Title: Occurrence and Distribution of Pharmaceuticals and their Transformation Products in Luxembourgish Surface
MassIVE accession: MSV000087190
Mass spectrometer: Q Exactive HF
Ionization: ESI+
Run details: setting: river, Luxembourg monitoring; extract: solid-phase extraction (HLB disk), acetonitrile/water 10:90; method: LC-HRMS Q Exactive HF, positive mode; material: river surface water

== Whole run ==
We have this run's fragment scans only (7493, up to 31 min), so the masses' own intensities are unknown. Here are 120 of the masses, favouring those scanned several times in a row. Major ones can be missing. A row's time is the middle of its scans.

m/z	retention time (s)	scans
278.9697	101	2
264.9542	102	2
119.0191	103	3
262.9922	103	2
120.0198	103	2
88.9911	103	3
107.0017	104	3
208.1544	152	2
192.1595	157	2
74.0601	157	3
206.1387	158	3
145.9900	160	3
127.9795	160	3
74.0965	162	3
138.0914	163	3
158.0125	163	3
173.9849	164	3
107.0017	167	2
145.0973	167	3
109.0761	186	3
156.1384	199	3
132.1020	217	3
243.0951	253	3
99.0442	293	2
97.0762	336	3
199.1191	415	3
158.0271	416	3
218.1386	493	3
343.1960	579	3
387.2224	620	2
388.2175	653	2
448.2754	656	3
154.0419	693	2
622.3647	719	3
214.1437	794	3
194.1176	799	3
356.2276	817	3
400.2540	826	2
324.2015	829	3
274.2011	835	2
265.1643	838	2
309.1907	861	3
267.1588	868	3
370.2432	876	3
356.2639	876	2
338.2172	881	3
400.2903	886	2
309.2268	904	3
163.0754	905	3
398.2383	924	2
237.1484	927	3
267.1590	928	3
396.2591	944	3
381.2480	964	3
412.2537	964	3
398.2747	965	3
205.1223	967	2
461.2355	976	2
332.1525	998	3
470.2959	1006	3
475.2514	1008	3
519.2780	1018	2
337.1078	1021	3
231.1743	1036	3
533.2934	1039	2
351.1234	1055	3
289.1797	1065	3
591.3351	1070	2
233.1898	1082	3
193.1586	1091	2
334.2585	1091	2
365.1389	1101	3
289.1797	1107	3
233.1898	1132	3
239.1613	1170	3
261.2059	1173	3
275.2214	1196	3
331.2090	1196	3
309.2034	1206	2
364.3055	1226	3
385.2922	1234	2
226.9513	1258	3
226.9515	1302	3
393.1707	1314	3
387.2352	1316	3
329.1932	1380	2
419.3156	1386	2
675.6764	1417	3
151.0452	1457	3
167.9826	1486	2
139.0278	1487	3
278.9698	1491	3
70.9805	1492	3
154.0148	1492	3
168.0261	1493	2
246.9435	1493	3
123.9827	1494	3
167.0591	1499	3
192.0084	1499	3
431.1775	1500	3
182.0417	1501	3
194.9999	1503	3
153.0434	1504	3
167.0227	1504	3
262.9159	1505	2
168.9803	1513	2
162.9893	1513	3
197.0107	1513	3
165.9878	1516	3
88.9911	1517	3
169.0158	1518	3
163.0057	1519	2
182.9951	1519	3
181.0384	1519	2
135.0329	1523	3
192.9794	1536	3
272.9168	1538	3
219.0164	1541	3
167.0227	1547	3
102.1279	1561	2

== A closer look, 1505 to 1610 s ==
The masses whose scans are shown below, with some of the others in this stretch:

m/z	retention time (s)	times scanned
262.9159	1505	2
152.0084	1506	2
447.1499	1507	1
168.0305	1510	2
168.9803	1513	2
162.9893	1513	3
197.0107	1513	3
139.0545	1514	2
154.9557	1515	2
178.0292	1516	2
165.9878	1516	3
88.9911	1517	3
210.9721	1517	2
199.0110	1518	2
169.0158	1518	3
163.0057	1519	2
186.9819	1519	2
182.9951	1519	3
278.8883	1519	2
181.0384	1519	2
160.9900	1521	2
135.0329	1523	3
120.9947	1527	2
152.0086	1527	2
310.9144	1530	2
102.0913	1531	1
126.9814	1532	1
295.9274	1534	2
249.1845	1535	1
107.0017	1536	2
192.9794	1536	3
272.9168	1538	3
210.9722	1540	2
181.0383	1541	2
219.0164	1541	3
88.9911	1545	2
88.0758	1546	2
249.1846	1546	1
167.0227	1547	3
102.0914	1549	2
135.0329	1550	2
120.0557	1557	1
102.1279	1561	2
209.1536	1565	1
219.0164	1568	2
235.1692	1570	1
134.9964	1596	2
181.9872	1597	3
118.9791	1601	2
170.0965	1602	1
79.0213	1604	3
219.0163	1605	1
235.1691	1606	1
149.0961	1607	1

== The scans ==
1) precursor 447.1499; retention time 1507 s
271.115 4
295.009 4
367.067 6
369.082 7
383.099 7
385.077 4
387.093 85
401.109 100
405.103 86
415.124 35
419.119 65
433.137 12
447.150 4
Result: Neutral losses: C2H4 to 419.119, CH4O to 415.124, C3H6 to 405.103, C2H6O to 401.109. Formula: undetermined. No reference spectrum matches.

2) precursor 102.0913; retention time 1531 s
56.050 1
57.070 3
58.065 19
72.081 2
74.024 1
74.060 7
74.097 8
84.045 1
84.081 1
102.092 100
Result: Ion formula C5H12NO+; adduct and structure open. Estimated probability 1.00.
Peak assignments:
- 56.050 C3H6N+ (C2H6O lost)
- 57.070 C4H9+ (CH3NO lost)
- 58.065 C3H8N+ (C2H4O lost)
- 72.081 C4H10N+ (CH2O lost)
- 74.060 C3H8NO+ (C2H4 lost)
- 74.097 C4H12N+ (CO lost)
- 84.081 C5H10N+ (H2O lost)
- 102.092 C5H12NO+ precursor

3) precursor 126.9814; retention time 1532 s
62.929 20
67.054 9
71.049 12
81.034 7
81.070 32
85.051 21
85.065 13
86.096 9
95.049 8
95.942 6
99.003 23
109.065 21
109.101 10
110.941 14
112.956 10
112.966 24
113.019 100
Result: Probably not a sample metabolite as such: copper adduct ion, CuC2H8O2+. A better scan would help confirm this. Estimated probability 0.82.

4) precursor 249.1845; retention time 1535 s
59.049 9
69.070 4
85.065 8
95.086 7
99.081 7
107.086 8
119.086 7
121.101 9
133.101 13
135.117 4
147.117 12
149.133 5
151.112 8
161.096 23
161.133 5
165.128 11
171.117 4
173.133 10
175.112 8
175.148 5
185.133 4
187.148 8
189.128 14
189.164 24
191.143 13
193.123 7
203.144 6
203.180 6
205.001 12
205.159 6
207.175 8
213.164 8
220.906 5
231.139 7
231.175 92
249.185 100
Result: Ion C16H25O2+, likely [M+H]+ of C16H24O2; structure open. Estimated probability 0.80.
Peak assignments:
- 59.049 C3H7O+
- 69.070 C5H9+
- 85.065 C5H9O+
- 95.086 C7H11+
- 99.081 C6H11O+
- 107.086 C8H11+
- 119.086 C9H11+
- 121.101 C9H13+
- 133.101 C10H13+
- 135.117 C10H15+
- 147.117 C11H15+
- 149.133 C11H17+
- 151.112 C10H15O+ (C6H10O lost)
- 161.096 C11H13O+ (C5H12O lost)
- 161.133 C12H17+ (C4H8O2 lost)
- 165.128 C11H17O+ (C5H8O lost)
- 171.117 C13H15+
- 173.133 C13H17+ (C3H8O2 lost)
- 175.112 C12H15O+ (C4H10O lost)
- 175.148 C13H19+ (C3H6O2 lost)
- 185.133 C14H17+
- 187.148 C14H19+ (C2H6O2 lost)
- 189.128 C13H17O+ (C3H8O lost)
- 189.164 C14H21+ (C2H4O2 lost)
- 191.143 C13H19O+ (C3H6O lost)
- 193.123 C12H17O2+ (C4H8 lost)
- 203.144 C14H19O+ (C2H6O lost)
- 203.180 C15H23+ (CH2O2 lost)
- 205.159 C14H21O+ (C2H4O lost)
- 207.175 C14H23O+ (C2H2O lost)
- 213.164 C16H21+ (2 H2O lost)
- 231.175 C16H23O+ (H2O lost)
- 249.185 C16H25O2+ precursor

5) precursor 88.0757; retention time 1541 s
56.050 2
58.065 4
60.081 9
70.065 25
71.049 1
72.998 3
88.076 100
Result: Ion C4H10NO+, likely [M+H]+ of C4H9NO; structure open. Estimated probability 0.79.
Ranked candidates for C4H9NO [M+H]+:
- 2-methylazetidin-2-ol, CC1(O)CCN1 (0.04)
- 3-aminobut-3-en-2-ol, C=C(N)C(C)O (0.04)
- 1-imino-2-methylpropan-2-ol, CC(C)(O)C=N (0.03)
- none of these (0.89)
Peak assignments:
- 56.050 C3H6N+ (CH4O lost)
- 58.065 C3H8N+ (CH2O lost)
- 60.081 C3H10N+ (CO lost)
- 70.065 C4H8N+ (H2O lost)
- 88.076 C4H10NO+ precursor

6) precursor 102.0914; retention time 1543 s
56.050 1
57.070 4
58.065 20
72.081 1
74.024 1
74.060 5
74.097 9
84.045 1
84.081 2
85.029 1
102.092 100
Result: Ion formula C5H12NO+; adduct and structure open. Estimated probability 1.00.
Peak assignments:
- 56.050 C3H6N+ (C2H6O lost)
- 57.070 C4H9+ (CH3NO lost)
- 58.065 C3H8N+ (C2H4O lost)
- 72.081 C4H10N+ (CH2O lost)
- 74.060 C3H8NO+ (C2H4 lost)
- 74.097 C4H12N+ (CO lost)
- 84.081 C5H10N+ (H2O lost)
- 102.092 C5H12NO+ precursor

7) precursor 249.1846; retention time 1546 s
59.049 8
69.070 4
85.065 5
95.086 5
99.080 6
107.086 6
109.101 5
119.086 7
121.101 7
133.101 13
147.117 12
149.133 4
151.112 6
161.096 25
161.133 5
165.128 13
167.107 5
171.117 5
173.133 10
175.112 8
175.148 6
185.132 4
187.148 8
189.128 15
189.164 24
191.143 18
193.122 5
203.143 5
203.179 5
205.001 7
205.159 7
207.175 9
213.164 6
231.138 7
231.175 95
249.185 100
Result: Ion C16H25O2+, likely [M+H]+ of C16H24O2; structure open. Estimated probability 0.80.
Peak assignments:
- 59.049 C3H7O+
- 69.070 C5H9+
- 85.065 C5H9O+
- 95.086 C7H11+
- 99.080 C6H11O+
- 107.086 C8H11+
- 109.101 C8H13+
- 119.086 C9H11+
- 121.101 C9H13+
- 133.101 C10H13+
- 147.117 C11H15+
- 149.133 C11H17+
- 151.112 C10H15O+ (C6H10O lost)
- 161.096 C11H13O+ (C5H12O lost)
- 161.133 C12H17+ (C4H8O2 lost)
- 165.128 C11H17O+ (C5H8O lost)
- 167.107 C10H15O2+ (C6H10 lost)
- 171.117 C13H15+
- 173.133 C13H17+ (C3H8O2 lost)
- 175.112 C12H15O+ (C4H10O lost)
- 175.148 C13H19+ (C3H6O2 lost)
- 185.132 C14H17+
- 187.148 C14H19+ (C2H6O2 lost)
- 189.128 C13H17O+ (C3H8O lost)
- 189.164 C14H21+ (C2H4O2 lost)
- 191.143 C13H19O+ (C3H6O lost)
- 193.122 C12H17O2+ (C4H8 lost)
- 203.143 C14H19O+ (C2H6O lost)
- 203.179 C15H23+ (CH2O2 lost)
- 205.159 C14H21O+ (C2H4O lost)
- 207.175 C14H23O+ (C2H2O lost)
- 213.164 C16H21+ (2 H2O lost)
- 231.175 C16H23O+ (H2O lost)
- 249.185 C16H25O2+ precursor

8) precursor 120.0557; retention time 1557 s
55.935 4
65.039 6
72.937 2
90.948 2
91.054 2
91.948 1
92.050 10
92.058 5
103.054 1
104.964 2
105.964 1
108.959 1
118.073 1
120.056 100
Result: Ion formula C6H6N3+; adduct and structure open.

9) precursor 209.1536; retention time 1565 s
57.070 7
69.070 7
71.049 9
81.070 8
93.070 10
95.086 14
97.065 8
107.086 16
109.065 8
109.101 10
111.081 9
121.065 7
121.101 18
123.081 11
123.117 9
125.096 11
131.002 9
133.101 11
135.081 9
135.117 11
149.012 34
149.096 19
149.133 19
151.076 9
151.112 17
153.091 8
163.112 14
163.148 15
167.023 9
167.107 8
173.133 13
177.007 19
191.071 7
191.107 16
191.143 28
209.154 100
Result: Ion C13H21O2+, likely [M+H]+ of C13H20O2; structure open. Estimated probability 0.85.
Ranked candidates for C13H20O2 [M+H]+:
- CC(=O)C=CC12OC1(C)CCCC2(C)C (0.39)
- hydroxy-beta-ionone, CC(=O)C=CC1=C(C)CC(O)CC1(C)C (0.03)
- none of these (0.58)
Peak assignments:
- 57.070 C4H9+
- 69.070 C5H9+
- 71.049 C4H7O+
- 81.070 C6H9+
- 93.070 C7H9+
- 95.086 C7H11+
- 97.065 C6H9O+
- 107.086 C8H11+
- 109.065 C7H9O+
- 109.101 C8H13+
- 111.081 C7H11O+ (C6H10O lost)
- 121.065 C8H9O+ (C5H12O lost)
- 121.101 C9H13+ (C4H8O2 lost)
- 123.081 C8H11O+ (C5H10O lost)
- 123.117 C9H15+ (C4H6O2 lost)
- 125.096 C8H13O+ (C5H8O lost)
- 133.101 C10H13+ (C3H8O2 lost)
- 135.081 C9H11O+ (C4H10O lost)
- 135.117 C10H15+ (C3H6O2 lost)
- 149.096 C10H13O+ (C3H8O lost)
- 149.133 C11H17+ (C2H4O2 lost)
- 151.076 C9H11O2+ (C4H10 lost)
- 151.112 C10H15O+ (C3H6O lost)
- 153.091 C9H13O2+ (C4H8 lost)
- 163.112 C11H15O+ (C2H6O lost)
- 163.148 C12H19+ (CH2O2 lost)
- 167.107 C10H15O2+ (C3H6 lost)
- 173.133 C13H17+ (2 H2O lost)
- 191.143 C13H19O+ (H2O lost)
- 209.154 C13H21O2+ precursor

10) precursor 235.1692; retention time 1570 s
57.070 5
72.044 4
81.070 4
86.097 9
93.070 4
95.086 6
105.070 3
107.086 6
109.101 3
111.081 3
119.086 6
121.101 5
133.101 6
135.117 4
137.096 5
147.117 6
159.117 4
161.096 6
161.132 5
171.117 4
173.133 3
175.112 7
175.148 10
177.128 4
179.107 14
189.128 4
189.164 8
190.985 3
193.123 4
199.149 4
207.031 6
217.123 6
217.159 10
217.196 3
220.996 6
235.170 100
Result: Neutral losses: H2O to 217.159, CH2O2 to 189.164, C4H8 to 179.107, C2H4O2 to 175.148. Fragments with one fitting formula: 173.133 C13H17+, 161.132 C12H17+, 159.117 C12H15+, 147.117 C11H15+, 137.096 C9H13O+, 135.117 C10H15+, 133.101 C10H13+, 121.101 C9H13+, 119.086 C9H11+, 111.081 C7H11O+, 109.101 C8H13+, 107.086 C8H11+, 105.070 C8H9+, 95.086 C7H11+, 93.070 C7H9+, 86.097 C5H12N+, 81.070 C6H9+, 57.070 C4H9+. Often a marker: 86.097 (leucine or isoleucine immonium); isomers are possible. Formula: undetermined. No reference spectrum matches.

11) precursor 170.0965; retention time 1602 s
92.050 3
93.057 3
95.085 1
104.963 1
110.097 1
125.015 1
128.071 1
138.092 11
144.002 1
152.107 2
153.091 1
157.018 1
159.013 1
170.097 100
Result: Ion formula C12H12N+; adduct and structure open.

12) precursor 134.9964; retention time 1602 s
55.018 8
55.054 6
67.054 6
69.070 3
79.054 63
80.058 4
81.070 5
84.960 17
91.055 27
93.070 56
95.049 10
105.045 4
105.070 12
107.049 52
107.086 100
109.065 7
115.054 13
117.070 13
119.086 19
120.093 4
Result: Fragments with one fitting formula: 55.018 C3H3O+. Formula: undetermined. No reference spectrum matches.

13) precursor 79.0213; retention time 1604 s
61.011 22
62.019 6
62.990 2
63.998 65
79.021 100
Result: C2H6OS, seen as [M+H]+; assigned to Dimethyl sulfoxide, C[S+](C)[O-]. Estimated probability 0.90.
Ranked candidates for C2H6OS [M+H]+:
- Dimethyl sulfoxide, C[S+](C)[O-] (0.90)
- none of these (0.10)
Peak assignments:
- 61.011 C2H5S+ (H2O lost)
- 79.021 C2H7OS+ precursor

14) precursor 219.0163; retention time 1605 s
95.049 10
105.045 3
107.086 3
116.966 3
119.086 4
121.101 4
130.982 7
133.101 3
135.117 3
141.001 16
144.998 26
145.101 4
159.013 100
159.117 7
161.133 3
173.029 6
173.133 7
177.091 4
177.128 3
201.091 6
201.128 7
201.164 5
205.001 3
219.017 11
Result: Formula: undetermined. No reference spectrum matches.

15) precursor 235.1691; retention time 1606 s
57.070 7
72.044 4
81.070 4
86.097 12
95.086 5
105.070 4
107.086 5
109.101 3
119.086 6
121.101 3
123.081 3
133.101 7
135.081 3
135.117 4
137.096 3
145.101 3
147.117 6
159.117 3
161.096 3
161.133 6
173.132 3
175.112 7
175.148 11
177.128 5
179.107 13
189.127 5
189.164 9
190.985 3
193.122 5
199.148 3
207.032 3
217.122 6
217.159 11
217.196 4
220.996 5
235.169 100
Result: Neutral losses: H2O to 217.159, CH2O2 to 189.164, C4H8 to 179.107, C2H4O2 to 175.148. Fragments with one fitting formula: 173.132 C13H17+, 161.133 C12H17+, 159.117 C12H15+, 147.117 C11H15+, 145.101 C11H13+, 137.096 C9H13O+, 135.117 C10H15+, 135.081 C9H11O+, 133.101 C10H13+, 123.081 C8H11O+, 121.101 C9H13+, 119.086 C9H11+, 109.101 C8H13+, 107.086 C8H11+, 105.070 C8H9+, 95.086 C7H11+, 86.097 C5H12N+, 81.070 C6H9+, 57.070 C4H9+. Often a marker: 86.097 (leucine or isoleucine immonium); isomers are possible. Formula: undetermined. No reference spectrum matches.

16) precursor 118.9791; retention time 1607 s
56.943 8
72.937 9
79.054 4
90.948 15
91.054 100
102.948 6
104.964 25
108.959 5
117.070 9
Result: Neutral losses: C2H4 to 90.948. Formula: undetermined. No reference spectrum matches.

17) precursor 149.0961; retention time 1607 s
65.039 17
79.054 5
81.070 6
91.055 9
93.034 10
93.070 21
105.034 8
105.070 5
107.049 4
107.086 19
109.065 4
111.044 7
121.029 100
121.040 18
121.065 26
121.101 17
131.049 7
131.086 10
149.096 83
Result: Ion formula C10H13O+; adduct and structure open.

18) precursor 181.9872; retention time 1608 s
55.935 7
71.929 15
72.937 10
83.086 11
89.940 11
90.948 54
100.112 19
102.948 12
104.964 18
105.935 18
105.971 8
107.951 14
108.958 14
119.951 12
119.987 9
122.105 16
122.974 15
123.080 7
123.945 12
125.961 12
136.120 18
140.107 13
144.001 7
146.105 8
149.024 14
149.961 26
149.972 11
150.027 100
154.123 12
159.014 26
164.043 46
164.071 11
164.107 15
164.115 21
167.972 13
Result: Probably not a sample metabolite as such: iron adduct ion, FeC3H10O5+. Estimated probability 0.87.

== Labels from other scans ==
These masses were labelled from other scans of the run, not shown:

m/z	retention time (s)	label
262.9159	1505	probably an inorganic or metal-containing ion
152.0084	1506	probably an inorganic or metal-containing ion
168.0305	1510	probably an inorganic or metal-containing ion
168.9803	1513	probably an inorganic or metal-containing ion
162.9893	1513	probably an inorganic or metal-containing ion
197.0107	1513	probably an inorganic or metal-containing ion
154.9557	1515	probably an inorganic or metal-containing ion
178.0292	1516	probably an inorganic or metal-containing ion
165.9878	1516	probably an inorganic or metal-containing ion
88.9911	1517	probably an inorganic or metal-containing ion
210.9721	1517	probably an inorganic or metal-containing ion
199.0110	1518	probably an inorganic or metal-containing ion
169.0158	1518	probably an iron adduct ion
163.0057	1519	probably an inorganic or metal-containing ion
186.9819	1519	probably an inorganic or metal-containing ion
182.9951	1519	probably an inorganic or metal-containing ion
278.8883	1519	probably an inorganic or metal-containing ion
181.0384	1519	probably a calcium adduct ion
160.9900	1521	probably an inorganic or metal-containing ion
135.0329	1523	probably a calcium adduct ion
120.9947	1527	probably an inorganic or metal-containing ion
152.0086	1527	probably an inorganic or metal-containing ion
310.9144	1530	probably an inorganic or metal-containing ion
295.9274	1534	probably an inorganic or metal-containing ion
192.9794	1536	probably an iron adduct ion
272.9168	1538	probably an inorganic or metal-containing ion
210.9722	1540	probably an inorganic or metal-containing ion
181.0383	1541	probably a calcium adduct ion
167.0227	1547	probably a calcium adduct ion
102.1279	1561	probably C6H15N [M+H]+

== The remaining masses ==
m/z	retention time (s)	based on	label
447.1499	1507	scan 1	unknown
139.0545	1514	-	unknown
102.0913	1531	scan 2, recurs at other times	C5H12NO+ (perhaps background, or a peak's tail)
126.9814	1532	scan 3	probably a copper adduct ion
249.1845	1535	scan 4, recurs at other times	probably C16H24O2 [M+H]+ (perhaps background, or a peak's tail)
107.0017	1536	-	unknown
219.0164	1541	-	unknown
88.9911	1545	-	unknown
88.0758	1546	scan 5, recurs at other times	probably C4H9NO [M+H]+ (perhaps background, or a peak's tail)
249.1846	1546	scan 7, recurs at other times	probably C16H24O2 [M+H]+ (perhaps background, or a peak's tail)
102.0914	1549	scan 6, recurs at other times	C5H12NO+ (perhaps background, or a peak's tail)
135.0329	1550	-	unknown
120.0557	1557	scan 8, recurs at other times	probably C6H6N3+ (perhaps background, or a peak's tail)
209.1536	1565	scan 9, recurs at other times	probably C13H20O2 [M+H]+ (perhaps background, or a peak's tail)
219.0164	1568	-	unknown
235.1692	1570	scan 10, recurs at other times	unknown (perhaps background, or a peak's tail)
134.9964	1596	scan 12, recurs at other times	unknown (perhaps background, or a peak's tail)
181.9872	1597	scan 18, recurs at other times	probably an iron adduct ion (perhaps background, or a peak's tail)
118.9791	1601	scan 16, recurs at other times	unknown (perhaps background, or a peak's tail)
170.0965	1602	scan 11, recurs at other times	probably C12H12N+ (perhaps background, or a peak's tail)
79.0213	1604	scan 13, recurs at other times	Dimethyl sulfoxide, C2H6OS [M+H]+, usually a lab contaminant (perhaps background, or a peak's tail)
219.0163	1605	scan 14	unknown
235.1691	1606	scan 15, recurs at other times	unknown (perhaps background, or a peak's tail)
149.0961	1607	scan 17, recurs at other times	probably C10H13O+ (perhaps background, or a peak's tail)